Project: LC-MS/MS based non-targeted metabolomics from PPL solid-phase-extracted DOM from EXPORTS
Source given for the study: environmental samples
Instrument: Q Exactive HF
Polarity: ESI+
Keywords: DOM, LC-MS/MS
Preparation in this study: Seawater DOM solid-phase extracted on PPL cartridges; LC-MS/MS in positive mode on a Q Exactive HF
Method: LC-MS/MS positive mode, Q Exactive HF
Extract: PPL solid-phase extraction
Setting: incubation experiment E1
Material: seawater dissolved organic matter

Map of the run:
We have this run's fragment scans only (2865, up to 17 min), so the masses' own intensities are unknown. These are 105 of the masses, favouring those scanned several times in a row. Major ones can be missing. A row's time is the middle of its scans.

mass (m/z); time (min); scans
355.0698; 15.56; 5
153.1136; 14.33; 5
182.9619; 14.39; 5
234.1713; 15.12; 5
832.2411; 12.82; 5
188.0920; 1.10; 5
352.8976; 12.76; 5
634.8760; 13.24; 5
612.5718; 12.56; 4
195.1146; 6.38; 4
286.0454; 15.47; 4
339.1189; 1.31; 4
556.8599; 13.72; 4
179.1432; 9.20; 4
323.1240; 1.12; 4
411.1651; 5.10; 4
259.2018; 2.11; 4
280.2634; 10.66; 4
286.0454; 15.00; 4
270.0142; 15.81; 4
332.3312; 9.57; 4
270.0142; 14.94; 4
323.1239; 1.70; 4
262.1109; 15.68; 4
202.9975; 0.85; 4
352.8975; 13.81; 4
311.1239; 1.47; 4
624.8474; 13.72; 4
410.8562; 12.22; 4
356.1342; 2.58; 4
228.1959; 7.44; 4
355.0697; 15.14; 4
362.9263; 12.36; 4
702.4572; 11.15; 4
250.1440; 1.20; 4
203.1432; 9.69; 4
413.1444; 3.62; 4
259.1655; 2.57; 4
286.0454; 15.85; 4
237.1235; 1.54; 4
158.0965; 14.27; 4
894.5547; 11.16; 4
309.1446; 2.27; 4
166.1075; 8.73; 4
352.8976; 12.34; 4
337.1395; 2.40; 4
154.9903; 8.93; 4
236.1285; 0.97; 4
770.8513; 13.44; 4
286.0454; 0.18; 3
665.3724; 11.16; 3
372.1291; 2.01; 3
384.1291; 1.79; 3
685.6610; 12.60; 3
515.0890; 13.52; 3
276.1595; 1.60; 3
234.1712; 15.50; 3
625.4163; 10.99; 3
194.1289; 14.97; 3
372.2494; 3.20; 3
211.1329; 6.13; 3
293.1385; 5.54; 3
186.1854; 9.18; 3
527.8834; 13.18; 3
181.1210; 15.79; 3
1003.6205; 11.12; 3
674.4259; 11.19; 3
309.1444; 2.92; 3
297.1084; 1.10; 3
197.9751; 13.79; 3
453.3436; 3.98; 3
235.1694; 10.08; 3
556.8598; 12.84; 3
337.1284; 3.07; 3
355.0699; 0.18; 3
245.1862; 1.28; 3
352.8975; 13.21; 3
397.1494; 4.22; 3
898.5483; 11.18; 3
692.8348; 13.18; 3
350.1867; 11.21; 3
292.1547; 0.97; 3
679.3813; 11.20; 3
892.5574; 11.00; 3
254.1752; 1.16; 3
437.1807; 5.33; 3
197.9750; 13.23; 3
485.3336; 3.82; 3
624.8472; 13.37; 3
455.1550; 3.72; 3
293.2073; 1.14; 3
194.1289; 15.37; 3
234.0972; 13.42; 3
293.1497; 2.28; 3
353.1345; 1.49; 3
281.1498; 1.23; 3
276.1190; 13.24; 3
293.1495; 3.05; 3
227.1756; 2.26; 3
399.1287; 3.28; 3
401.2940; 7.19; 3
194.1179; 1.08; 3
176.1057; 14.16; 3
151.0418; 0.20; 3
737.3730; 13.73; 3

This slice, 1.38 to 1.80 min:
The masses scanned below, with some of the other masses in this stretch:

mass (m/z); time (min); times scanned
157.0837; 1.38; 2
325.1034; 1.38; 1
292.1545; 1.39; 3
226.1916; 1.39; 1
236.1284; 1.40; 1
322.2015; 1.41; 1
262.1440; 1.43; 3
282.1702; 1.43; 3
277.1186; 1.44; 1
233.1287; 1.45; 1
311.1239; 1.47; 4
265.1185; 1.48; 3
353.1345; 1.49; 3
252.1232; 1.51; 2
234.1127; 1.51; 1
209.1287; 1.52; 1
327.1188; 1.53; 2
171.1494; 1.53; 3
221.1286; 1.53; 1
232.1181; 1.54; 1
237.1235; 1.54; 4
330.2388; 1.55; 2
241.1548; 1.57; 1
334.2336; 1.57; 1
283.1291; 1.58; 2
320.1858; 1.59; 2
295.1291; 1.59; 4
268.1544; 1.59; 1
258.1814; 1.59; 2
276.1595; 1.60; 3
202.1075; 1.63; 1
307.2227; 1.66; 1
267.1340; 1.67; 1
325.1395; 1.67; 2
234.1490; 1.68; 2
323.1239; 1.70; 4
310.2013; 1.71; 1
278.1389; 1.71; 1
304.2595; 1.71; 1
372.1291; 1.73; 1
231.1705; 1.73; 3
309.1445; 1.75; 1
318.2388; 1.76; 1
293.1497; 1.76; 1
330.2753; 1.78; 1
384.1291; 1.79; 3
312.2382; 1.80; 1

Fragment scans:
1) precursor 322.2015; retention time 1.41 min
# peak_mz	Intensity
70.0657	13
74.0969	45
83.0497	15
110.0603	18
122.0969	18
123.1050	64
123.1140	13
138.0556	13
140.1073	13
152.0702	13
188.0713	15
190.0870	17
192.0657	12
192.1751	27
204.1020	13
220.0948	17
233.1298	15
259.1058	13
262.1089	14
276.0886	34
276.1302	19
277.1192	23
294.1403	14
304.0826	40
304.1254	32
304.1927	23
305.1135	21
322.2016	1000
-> Ion formula C18H28NO4+; adduct and structure open.
Structure candidates for C18H27NO4 [M+H]+, most likely first: 3,6-Ditigloyloxytropane, CC=C(C)C(=O)OC1CC2CC(OC(=O)C(C)=CC)C(C1)N2C 6%; CC(C)=CC(=O)OCC1CCN2CCC(OC(=O)C=C(C)C)C12 4%; none of these 90%
Peaks: 70.0657 C4H8N+; 74.0969 C4H12N+; 83.0497 C5H7O+; 110.0603 C6H8NO+; 122.0969 C8H12N+; 138.0556 C7H8NO2+; 140.1073 C8H14NO+; 152.0702 C8H10NO2+; 190.0870 C11H12NO2+; 192.0657 C10H10NO3+; 192.1751 C13H22N+; 204.1020 C12H14NO2+; 322.2016 C18H28NO4+ (precursor)

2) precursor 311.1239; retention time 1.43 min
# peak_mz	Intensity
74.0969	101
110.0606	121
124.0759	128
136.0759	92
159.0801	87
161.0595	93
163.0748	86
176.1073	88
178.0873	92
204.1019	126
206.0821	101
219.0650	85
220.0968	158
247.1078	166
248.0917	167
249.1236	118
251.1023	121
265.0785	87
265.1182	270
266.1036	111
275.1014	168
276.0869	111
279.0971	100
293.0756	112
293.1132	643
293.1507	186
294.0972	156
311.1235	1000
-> Ion C14H19N2O6+, likely [M+H]+ of C14H18N2O6; structure open.
Peaks: 74.0969 C4H12N+; 110.0606 C6H8NO+; 124.0759 C7H10NO+; 136.0759 C8H10NO+; 159.0801 C11H11O+; 161.0595 C10H9O2+; 176.1073 C11H14NO+; 178.0873 C10H12NO2+; 204.1019 C12H14NO2+; 206.0821 C11H12NO3+; 219.0650 C12H11O4+ (C2H8N2O2 lost); 220.0968 C12H14NO3+ (C2H5NO3 lost); 247.1078 C13H15N2O3+ (CH2O2 + H2O lost); 248.0917 C13H14NO4+ (CH5NO2 lost); 249.1236 C13H17N2O3+ (CH2O3 lost); 265.1182 C13H17N2O4+ (CH2O2 lost); 266.1036 C13H16NO5+ (CH3NO lost); 276.0869 C14H14NO5+ (H2O + NH3 lost); 293.1132 C14H17N2O5+ (H2O lost); 294.0972 C14H16NO6+ (NH3 lost); 311.1235 C14H19N2O6+ (precursor)

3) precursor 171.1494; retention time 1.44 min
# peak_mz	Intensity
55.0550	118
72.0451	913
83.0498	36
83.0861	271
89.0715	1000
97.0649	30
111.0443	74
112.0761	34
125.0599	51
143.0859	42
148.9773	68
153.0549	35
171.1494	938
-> Ion C9H19N2O+, likely [M+H]+ of C9H18N2O; structure open.
Structure candidates for C9H18N2O [M+H]+, most likely first: 3-Cyclohexyl-1,1-dimethylurea, CN(C)C(=O)NC1CCCCC1 14%; none of these 86%
Peaks: 55.0550 C4H7+; 72.0451 C3H6NO+ (C6H13N lost); 83.0861 C6H11+ (C3H8N2O lost); 89.0715 C3H9N2O+ (C6H10 lost); 171.1494 C9H19N2O+ (precursor)

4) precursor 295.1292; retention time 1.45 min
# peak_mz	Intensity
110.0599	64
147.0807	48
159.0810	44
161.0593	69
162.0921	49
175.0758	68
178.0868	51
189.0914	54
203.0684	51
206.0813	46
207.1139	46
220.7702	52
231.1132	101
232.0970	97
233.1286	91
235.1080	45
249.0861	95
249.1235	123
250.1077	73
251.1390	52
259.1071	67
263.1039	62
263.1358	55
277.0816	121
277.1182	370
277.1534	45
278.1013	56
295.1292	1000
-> Ion formula C14H19N2O5+; adduct and structure open.
Peaks: 110.0599 C6H8NO+; 147.0807 C10H11O+; 159.0810 C11H11O+; 161.0593 C10H9O2+; 162.0921 C10H12NO+; 175.0758 C11H11O2+; 178.0868 C10H12NO2+; 189.0914 C12H13O2+; 206.0813 C11H12NO3+ (C3H7NO2 lost); 207.1139 C11H15N2O2+ (C3H4O3 lost); 231.1132 C13H15N2O2+ (CH2O2 + H2O lost); 232.0970 C13H14NO3+ (CH5NO2 lost); 233.1286 C13H17N2O2+ (CH2O3 lost); 235.1080 C12H15N2O3+ (C2H4O2 lost); 249.1235 C13H17N2O3+ (CH2O2 lost); 250.1077 C13H16NO4+ (CH3NO lost); 251.1390 C13H19N2O3+ (CO2 lost); 263.1039 C13H15N2O4+ (CH4O lost); 295.1292 C14H19N2O5+ (precursor)

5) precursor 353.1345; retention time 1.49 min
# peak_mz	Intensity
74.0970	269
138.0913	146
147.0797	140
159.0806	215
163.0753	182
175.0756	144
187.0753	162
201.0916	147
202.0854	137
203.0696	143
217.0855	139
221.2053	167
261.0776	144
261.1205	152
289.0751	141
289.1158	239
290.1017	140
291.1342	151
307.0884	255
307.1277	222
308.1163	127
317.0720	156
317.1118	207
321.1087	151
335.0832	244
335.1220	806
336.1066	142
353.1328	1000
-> Losses from the precursor: CH4O to 321.1087. By mass alone: 159.0806 C11H11O+, 138.0913 C8H12NO+, 74.0970 C4H12N+.

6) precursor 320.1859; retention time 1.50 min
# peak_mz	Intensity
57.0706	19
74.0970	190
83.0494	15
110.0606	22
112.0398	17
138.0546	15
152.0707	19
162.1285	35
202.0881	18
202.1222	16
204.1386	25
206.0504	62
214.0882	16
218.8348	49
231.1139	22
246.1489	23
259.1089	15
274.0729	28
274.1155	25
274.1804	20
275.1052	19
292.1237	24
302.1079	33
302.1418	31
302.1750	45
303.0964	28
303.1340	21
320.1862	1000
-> Ion formula C18H26NO4+; adduct and structure open.

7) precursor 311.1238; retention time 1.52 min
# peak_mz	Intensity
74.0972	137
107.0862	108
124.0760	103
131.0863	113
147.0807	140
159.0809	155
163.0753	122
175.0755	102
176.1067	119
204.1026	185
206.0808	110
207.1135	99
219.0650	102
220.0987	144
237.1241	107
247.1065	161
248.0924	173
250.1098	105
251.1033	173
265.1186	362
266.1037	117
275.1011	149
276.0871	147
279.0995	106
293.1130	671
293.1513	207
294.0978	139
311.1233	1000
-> Ion C14H19N2O6+, likely [M+H]+ of C14H18N2O6; structure open.
Structure candidates for C14H18N2O6 [M+H]+, most likely first: O=C(O)CCCCN=CC=C1C=C(C(=O)O)NC(C(=O)O)C1 4%; NC(CC(=O)O)C(=O)C1(CC(NC=O)C(=O)O)C=CC=CC1 4%; Valine-betaxanthin, CC(C)C(N=CC=C1C=C(C(=O)O)NC(C(=O)O)C1)C(=O)O 4%; none of these 88%
Peaks: 74.0972 C4H12N+; 107.0862 C8H11+; 124.0760 C7H10NO+; 131.0863 C10H11+; 147.0807 C10H11O+; 159.0809 C11H11O+; 163.0753 C10H11O2+; 175.0755 C11H11O2+; 176.1067 C11H14NO+; 204.1026 C12H14NO2+; 207.1135 C11H15N2O2+; 219.0650 C12H11O4+ (C2H8N2O2 lost); 237.1241 C12H17N2O3+ (C2H2O3 lost); 248.0924 C13H14NO4+ (CH5NO2 lost); 251.1033 C12H15N2O4+ (C2H4O2 lost); 265.1186 C13H17N2O4+ (CH2O2 lost); 266.1037 C13H16NO5+ (CH3NO lost); 276.0871 C14H14NO5+ (H2O + NH3 lost); 279.0995 C13H15N2O5+ (CH4O lost); 294.0978 C14H16NO6+ (NH3 lost); 311.1233 C14H19N2O6+ (precursor)

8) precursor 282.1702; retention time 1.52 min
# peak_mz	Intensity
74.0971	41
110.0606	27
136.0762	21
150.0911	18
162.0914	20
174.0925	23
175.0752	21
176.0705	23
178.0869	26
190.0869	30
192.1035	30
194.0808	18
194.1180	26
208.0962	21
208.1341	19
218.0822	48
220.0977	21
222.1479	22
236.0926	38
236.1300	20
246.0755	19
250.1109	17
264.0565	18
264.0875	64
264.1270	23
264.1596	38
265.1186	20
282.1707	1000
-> Ion formula C15H24NO4+; adduct and structure open.

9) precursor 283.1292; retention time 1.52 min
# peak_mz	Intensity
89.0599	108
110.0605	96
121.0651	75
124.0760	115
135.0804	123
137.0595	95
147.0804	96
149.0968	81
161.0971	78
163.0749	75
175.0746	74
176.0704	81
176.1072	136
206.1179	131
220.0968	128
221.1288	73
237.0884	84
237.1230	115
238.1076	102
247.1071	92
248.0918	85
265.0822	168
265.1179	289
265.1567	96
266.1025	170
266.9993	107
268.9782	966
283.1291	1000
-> Best ion formula, uncertain: C13H19N2O5+.

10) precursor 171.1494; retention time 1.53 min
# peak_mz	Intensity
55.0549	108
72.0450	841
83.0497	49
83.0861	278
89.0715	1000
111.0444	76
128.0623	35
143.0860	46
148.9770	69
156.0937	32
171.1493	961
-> Ion C9H19N2O+, likely [M+H]+ of C9H18N2O; structure open.
Structure candidates for C9H18N2O [M+H]+, most likely first: 3-Cyclohexyl-1,1-dimethylurea, CN(C)C(=O)NC1CCCCC1 14%; none of these 86%
Peaks: 55.0549 C4H7+; 72.0450 C3H6NO+ (C6H13N lost); 83.0497 C5H7O+ (C4H12N2 lost); 83.0861 C6H11+ (C3H8N2O lost); 89.0715 C3H9N2O+ (C6H10 lost); 171.1493 C9H19N2O+ (precursor)

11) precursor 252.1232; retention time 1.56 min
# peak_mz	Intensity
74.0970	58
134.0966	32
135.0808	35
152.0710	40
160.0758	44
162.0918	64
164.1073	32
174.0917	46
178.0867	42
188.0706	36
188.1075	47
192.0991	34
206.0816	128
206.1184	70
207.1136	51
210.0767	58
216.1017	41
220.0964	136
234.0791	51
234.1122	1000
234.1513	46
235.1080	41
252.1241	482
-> Ion C13H18NO4+, likely [M+H]+ of C13H17NO4; structure open.

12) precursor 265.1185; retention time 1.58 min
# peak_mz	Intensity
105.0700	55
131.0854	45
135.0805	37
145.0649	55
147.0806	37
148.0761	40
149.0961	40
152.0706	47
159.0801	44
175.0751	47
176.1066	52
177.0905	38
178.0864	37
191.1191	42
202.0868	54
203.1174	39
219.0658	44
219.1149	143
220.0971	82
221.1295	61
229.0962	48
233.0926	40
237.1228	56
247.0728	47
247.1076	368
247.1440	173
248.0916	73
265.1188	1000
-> Ion formula C13H17N2O4+; adduct and structure open.
Peaks: 105.0700 C8H9+; 131.0854 C10H11+; 135.0805 C9H11O+; 145.0649 C10H9O+; 147.0806 C10H11O+; 148.0761 C9H10NO+; 149.0961 C10H13O+; 152.0706 C8H10NO2+; 159.0801 C11H11O+; 175.0751 C11H11O2+ (C2H6N2O2 lost); 176.1066 C11H14NO+ (C2H3NO3 lost); 178.0864 C10H12NO2+ (C3H5NO2 lost); 191.1191 C11H15N2O+ (C2H2O3 lost); 202.0868 C12H12NO2+ (CH5NO2 lost); 219.0658 C12H11O4+ (CH6N2 lost); 220.0971 C12H14NO3+ (CH3NO lost); 221.1295 C12H17N2O2+ (CO2 lost); 233.0926 C12H13N2O3+ (CH4O lost); 247.1076 C13H15N2O3+ (H2O lost); 265.1188 C13H17N2O4+ (precursor)

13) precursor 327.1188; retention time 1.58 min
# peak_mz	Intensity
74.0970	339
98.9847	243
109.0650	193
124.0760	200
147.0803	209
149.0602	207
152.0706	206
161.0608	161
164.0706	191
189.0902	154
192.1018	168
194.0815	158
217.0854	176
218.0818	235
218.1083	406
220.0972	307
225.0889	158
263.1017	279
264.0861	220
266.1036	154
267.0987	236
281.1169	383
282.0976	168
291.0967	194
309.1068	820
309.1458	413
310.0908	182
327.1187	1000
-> Ion C14H19N2O7+, likely [M+H]+ of C14H18N2O7; structure open. A better scan would help confirm this.
Structure candidates for C14H18N2O7 [M+H]+, most likely first: Humilixanthin, O=C(O)C1=CC(=CC=NC(CCCO)C(=O)O)CC(C(=O)O)N1 12%; none of these 88%
Peaks: 74.0970 C4H12N+; 109.0650 C7H9O+; 124.0760 C7H10NO+; 147.0803 C10H11O+; 149.0602 C9H9O2+; 152.0706 C8H10NO2+; 161.0608 C10H9O2+; 164.0706 C9H10NO2+; 192.1018 C11H14NO2+; 194.0815 C10H12NO3+; 218.0818 C12H12NO3+; 220.0972 C12H14NO3+; 266.1036 C13H16NO5+ (CH3NO2 lost); 267.0987 C12H15N2O5+ (C2H4O2 lost); 282.0976 C13H16NO6+ (CH3NO lost); 327.1187 C14H19N2O7+ (precursor)

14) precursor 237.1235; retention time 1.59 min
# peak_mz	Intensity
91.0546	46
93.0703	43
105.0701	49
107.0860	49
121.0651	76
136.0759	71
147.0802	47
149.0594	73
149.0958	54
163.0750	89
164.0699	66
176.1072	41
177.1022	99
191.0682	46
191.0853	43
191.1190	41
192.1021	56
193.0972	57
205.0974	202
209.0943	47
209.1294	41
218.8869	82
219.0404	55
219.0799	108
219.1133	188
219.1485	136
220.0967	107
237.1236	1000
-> Ion formula C12H17N2O3+; adduct and structure open.
Peaks: 91.0546 C7H7+; 93.0703 C7H9+; 105.0701 C8H9+; 107.0860 C8H11+; 121.0651 C8H9O+; 136.0759 C8H10NO+; 147.0802 C10H11O+ (C2H6N2O2 lost); 149.0594 C9H9O2+ (C3H8N2O lost); 149.0958 C10H13O+ (C2H4N2O2 lost); 163.0750 C10H11O2+ (C2H6N2O lost); 176.1072 C11H14NO+ (CH3NO2 lost); 177.1022 C10H13N2O+ (C2H4O2 lost); 191.1190 C11H15N2O+ (CH2O2 lost); 192.1021 C11H14NO2+ (CH3NO lost); 193.0972 C10H13N2O2+ (C2H4O lost); 205.0974 C11H13N2O2+ (CH4O lost); 209.1294 C11H17N2O2+ (CO lost); 219.1133 C12H15N2O2+ (H2O lost); 220.0967 C12H14NO3+ (NH3 lost); 237.1236 C12H17N2O3+ (precursor)

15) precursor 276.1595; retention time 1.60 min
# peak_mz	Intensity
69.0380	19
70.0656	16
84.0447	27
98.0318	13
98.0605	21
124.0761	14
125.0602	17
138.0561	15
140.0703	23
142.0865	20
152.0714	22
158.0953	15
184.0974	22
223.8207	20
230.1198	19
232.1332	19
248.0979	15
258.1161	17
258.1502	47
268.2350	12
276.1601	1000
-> Ion formula C16H22NO3+; adduct and structure open.
Peaks: 70.0656 C4H8N+; 84.0447 C4H6NO+; 98.0605 C5H8NO+; 124.0761 C7H10NO+; 125.0602 C7H9O2+; 138.0561 C7H8NO2+; 140.0703 C7H10NO2+; 142.0865 C7H12NO2+; 152.0714 C8H10NO2+; 184.0974 C9H14NO3+ (C7H8 lost); 232.1332 C14H18NO2+ (C2H4O lost); 258.1502 C16H20NO2+ (H2O lost); 276.1601 C16H22NO3+ (precursor)

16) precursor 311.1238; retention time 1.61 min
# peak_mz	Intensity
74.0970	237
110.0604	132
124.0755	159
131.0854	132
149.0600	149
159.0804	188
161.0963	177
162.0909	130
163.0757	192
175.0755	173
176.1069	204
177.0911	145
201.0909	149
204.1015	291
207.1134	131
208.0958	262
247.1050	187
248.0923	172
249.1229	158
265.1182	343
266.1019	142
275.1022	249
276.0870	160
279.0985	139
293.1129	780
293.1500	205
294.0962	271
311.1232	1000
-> Ion C14H19N2O6+, likely [M+H]+ of C14H18N2O6; structure open.
Structure candidates for C14H18N2O6 [M+H]+, most likely first: NC(=O)CCC(NC(Cc1ccc(O)cc1)C(=O)O)C(=O)O 20%; Valine-betaxanthin, CC(C)C(N=CC=C1C=C(C(=O)O)NC(C(=O)O)C1)C(=O)O 7%; none of these 73%
Peaks: 74.0970 C4H12N+; 110.0604 C6H8NO+; 124.0755 C7H10NO+; 131.0854 C10H11+; 149.0600 C9H9O2+; 159.0804 C11H11O+; 161.0963 C11H13O+; 162.0909 C10H12NO+; 163.0757 C10H11O2+; 175.0755 C11H11O2+; 176.1069 C11H14NO+; 177.0911 C11H13O2+; 201.0909 C13H13O2+; 207.1134 C11H15N2O2+; 248.0923 C13H14NO4+ (CH5NO2 lost); 265.1182 C13H17N2O4+ (CH2O2 lost); 276.0870 C14H14NO5+ (H2O + NH3 lost); 279.0985 C13H15N2O5+ (CH4O lost); 311.1232 C14H19N2O6+ (precursor)

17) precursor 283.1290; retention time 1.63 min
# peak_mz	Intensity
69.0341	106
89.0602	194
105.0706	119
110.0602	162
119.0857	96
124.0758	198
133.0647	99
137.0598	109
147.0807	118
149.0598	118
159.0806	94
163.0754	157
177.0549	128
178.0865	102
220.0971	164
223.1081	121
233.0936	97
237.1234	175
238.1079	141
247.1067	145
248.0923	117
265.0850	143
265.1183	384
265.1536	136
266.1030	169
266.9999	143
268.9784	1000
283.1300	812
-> Best ion formula, uncertain: C13H19N2O5+.
Peaks: 69.0341 C4H5O+; 89.0602 C4H9O2+; 105.0706 C8H9+; 110.0602 C6H8NO+; 119.0857 C9H11+; 124.0758 C7H10NO+; 133.0647 C9H9O+; 137.0598 C8H9O2+; 147.0807 C10H11O+; 149.0598 C9H9O2+; 159.0806 C11H11O+; 163.0754 C10H11O2+; 177.0549 C10H9O3+; 178.0865 C10H12NO2+; 220.0971 C12H14NO3+ (CH5NO2 lost); 223.1081 C11H15N2O3+ (C2H4O2 lost); 233.0936 C12H13N2O3+; 237.1234 C12H17N2O3+ (CH2O2 lost); 238.1079 C12H16NO4+ (CH3NO lost); 248.0923 C13H14NO4+ (H2O + NH3 lost); 265.1183 C13H17N2O4+ (H2O lost); 266.1030 C13H16NO5+ (NH3 lost); 283.1300 C13H19N2O5+ (precursor)

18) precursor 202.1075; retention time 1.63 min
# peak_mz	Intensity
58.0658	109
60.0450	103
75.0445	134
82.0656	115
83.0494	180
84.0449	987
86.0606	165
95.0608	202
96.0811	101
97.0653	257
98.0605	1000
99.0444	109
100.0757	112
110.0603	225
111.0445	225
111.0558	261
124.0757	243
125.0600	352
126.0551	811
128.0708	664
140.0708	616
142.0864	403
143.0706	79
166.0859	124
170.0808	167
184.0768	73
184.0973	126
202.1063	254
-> Ion formula C9H16NO4+; adduct and structure open.
Peaks: 58.0658 C3H8N+; 60.0450 C2H6NO+; 75.0445 C3H7O2+; 82.0656 C5H8N+; 83.0494 C5H7O+; 84.0449 C4H6NO+; 86.0606 C4H8NO+; 96.0811 C6H10N+; 97.0653 C6H9O+; 98.0605 C5H8NO+; 99.0444 C5H7O2+; 100.0757 C5H10NO+; 110.0603 C6H8NO+ (C3H8O3 lost); 111.0445 C6H7O2+ (C3H9NO2 lost); 124.0757 C7H10NO+ (C2H6O3 lost); 125.0600 C7H9O2+ (C2H7NO2 lost); 126.0551 C6H8NO2+ (C3H8O2 lost); 128.0708 C6H10NO2+ (C3H6O2 lost); 140.0708 C7H10NO2+ (C2H6O2 lost); 142.0864 C7H12NO2+ (C2H4O2 lost); 143.0706 C7H11O3+ (C2H5NO lost); 166.0859 C9H12NO2+ (2 H2O lost); 170.0808 C8H12NO3+ (CH4O lost); 184.0973 C9H14NO3+ (H2O lost); 202.1063 C9H16NO4+ (precursor)

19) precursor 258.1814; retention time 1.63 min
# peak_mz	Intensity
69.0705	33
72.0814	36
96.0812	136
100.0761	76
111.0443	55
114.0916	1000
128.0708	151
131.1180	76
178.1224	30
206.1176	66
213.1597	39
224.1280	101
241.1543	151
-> Ion C12H24N3O3+, likely [M+H]+ of C12H23N3O3; structure open. Likely class: Fatty Acyls.
Structure candidates for C12H23N3O3 [M+H]+, most likely first: NC(=O)CCCCCNC(=O)CCCCC(N)=O (in silico) 18%; none of these 82%
Peaks: 96.0812 C6H10N+; 100.0761 C5H10NO+; 111.0443 C6H7O2+; 114.0916 C6H12NO+; 128.0708 C6H10NO2+; 131.1180 C6H15N2O+

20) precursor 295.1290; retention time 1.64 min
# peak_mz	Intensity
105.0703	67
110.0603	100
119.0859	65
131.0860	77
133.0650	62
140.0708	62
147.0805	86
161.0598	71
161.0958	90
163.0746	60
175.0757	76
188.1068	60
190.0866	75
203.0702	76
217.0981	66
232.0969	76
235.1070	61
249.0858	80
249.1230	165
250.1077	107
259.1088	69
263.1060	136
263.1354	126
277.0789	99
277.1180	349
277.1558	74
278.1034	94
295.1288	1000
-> Ion C14H19N2O5+, likely [M+H]+ of C14H18N2O5; structure open.
Structure candidates for C14H18N2O5 [M+H]+, most likely first: Aspartame, COC(=O)C(Cc1ccccc1)NC(=O)C(N)CC(=O)O 6%; NC(=O)CCC(NC(Cc1ccccc1)C(=O)O)C(=O)O 4%; none of these 90%
Peaks: 105.0703 C8H9+; 110.0603 C6H8NO+; 119.0859 C9H11+; 131.0860 C10H11+; 133.0650 C9H9O+; 140.0708 C7H10NO2+; 147.0805 C10H11O+; 161.0598 C10H9O2+; 161.0958 C11H13O+; 175.0757 C11H11O2+; 188.1068 C12H14NO+; 190.0866 C11H12NO2+; 203.0702 C12H11O3+ (C2H8N2O2 lost); 217.0981 C12H13N2O2+ (C2H6O3 lost); 232.0969 C13H14NO3+ (CH5NO2 lost); 250.1077 C13H16NO4+ (CH3NO lost); 259.1088 C14H15N2O3+ (2 H2O lost); 278.1034 C14H16NO5+ (NH3 lost); 295.1288 C14H19N2O5+ (precursor)

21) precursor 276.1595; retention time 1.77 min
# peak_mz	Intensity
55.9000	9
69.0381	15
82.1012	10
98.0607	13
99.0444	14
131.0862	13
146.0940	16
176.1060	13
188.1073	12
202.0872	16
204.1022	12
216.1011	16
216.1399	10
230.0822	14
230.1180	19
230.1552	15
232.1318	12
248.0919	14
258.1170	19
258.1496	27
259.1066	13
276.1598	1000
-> Ion formula C16H22NO3+; adduct and structure open.
Peaks: 98.0607 C5H8NO+; 99.0444 C5H7O2+; 131.0862 C10H11+; 188.1073 C12H14NO+ (C4H8O2 lost); 202.0872 C12H12NO2+ (C4H10O lost); 204.1022 C12H14NO2+ (C4H8O lost); 216.1399 C14H18NO+ (C2H4O2 lost); 230.1180 C14H16NO2+ (C2H6O lost); 230.1552 C15H20NO+ (CH2O2 lost); 258.1496 C16H20NO2+ (H2O lost); 276.1598 C16H22NO3+ (precursor)

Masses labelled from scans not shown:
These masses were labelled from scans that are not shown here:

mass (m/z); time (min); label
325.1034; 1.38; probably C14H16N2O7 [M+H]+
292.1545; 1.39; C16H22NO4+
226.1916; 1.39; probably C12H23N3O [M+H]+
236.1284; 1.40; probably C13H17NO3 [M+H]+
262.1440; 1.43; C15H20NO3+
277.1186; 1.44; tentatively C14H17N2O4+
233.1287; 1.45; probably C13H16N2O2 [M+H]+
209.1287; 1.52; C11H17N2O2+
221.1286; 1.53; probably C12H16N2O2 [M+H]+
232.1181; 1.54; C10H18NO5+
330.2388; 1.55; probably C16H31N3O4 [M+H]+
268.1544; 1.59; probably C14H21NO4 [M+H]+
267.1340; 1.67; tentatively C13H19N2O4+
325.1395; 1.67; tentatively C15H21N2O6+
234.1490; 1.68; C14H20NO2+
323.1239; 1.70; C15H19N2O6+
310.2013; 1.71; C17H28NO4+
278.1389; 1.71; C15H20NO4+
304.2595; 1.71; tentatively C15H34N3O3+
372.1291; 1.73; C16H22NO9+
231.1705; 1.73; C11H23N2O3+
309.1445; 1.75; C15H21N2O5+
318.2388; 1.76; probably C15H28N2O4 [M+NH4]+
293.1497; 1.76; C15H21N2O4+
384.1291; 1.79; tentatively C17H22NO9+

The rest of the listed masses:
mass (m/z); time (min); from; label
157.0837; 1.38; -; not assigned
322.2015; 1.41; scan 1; C18H28NO4+
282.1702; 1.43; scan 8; probably C15H24NO4+
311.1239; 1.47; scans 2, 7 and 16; probably C14H18N2O6 [M+H]+
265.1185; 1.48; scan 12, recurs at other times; C13H17N2O4+ (perhaps background, or a peak's tail)
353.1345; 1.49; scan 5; not assigned
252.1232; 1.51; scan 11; probably C13H17NO4 [M+H]+
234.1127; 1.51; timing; probably [M+H-H2O]+ of the molecule that gives 252.1232 (C13H17NO4)
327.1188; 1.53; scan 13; probably C14H18N2O7 [M+H]+
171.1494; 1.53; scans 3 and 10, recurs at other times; probably C9H18N2O [M+H]+ (perhaps background, or a peak's tail)
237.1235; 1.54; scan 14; C12H17N2O3+
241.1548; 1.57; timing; probably [M+H-NH3]+ of the molecule that gives 258.1814 (C12H23N3O3)
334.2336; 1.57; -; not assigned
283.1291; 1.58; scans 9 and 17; tentatively C13H19N2O5+
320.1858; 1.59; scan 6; probably C18H26NO4+
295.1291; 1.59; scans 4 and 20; probably C14H18N2O5 [M+H]+
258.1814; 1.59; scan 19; probably C12H23N3O3 [M+H]+
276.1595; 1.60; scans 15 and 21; C16H22NO3+
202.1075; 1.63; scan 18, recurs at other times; C9H16NO4+ (perhaps background, or a peak's tail)
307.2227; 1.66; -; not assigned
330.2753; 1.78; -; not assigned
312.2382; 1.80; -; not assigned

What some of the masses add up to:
- At 1.51 min, 2 masses probably come from one molecule, C13H17NO4: 252.1232 [M+H]+ and 234.1127 [M+H-H2O]+.
- At 1.59 min, 2 masses probably come from one molecule, C12H23N3O3: 258.1814 [M+H]+ and 241.1548 [M+H-NH3]+.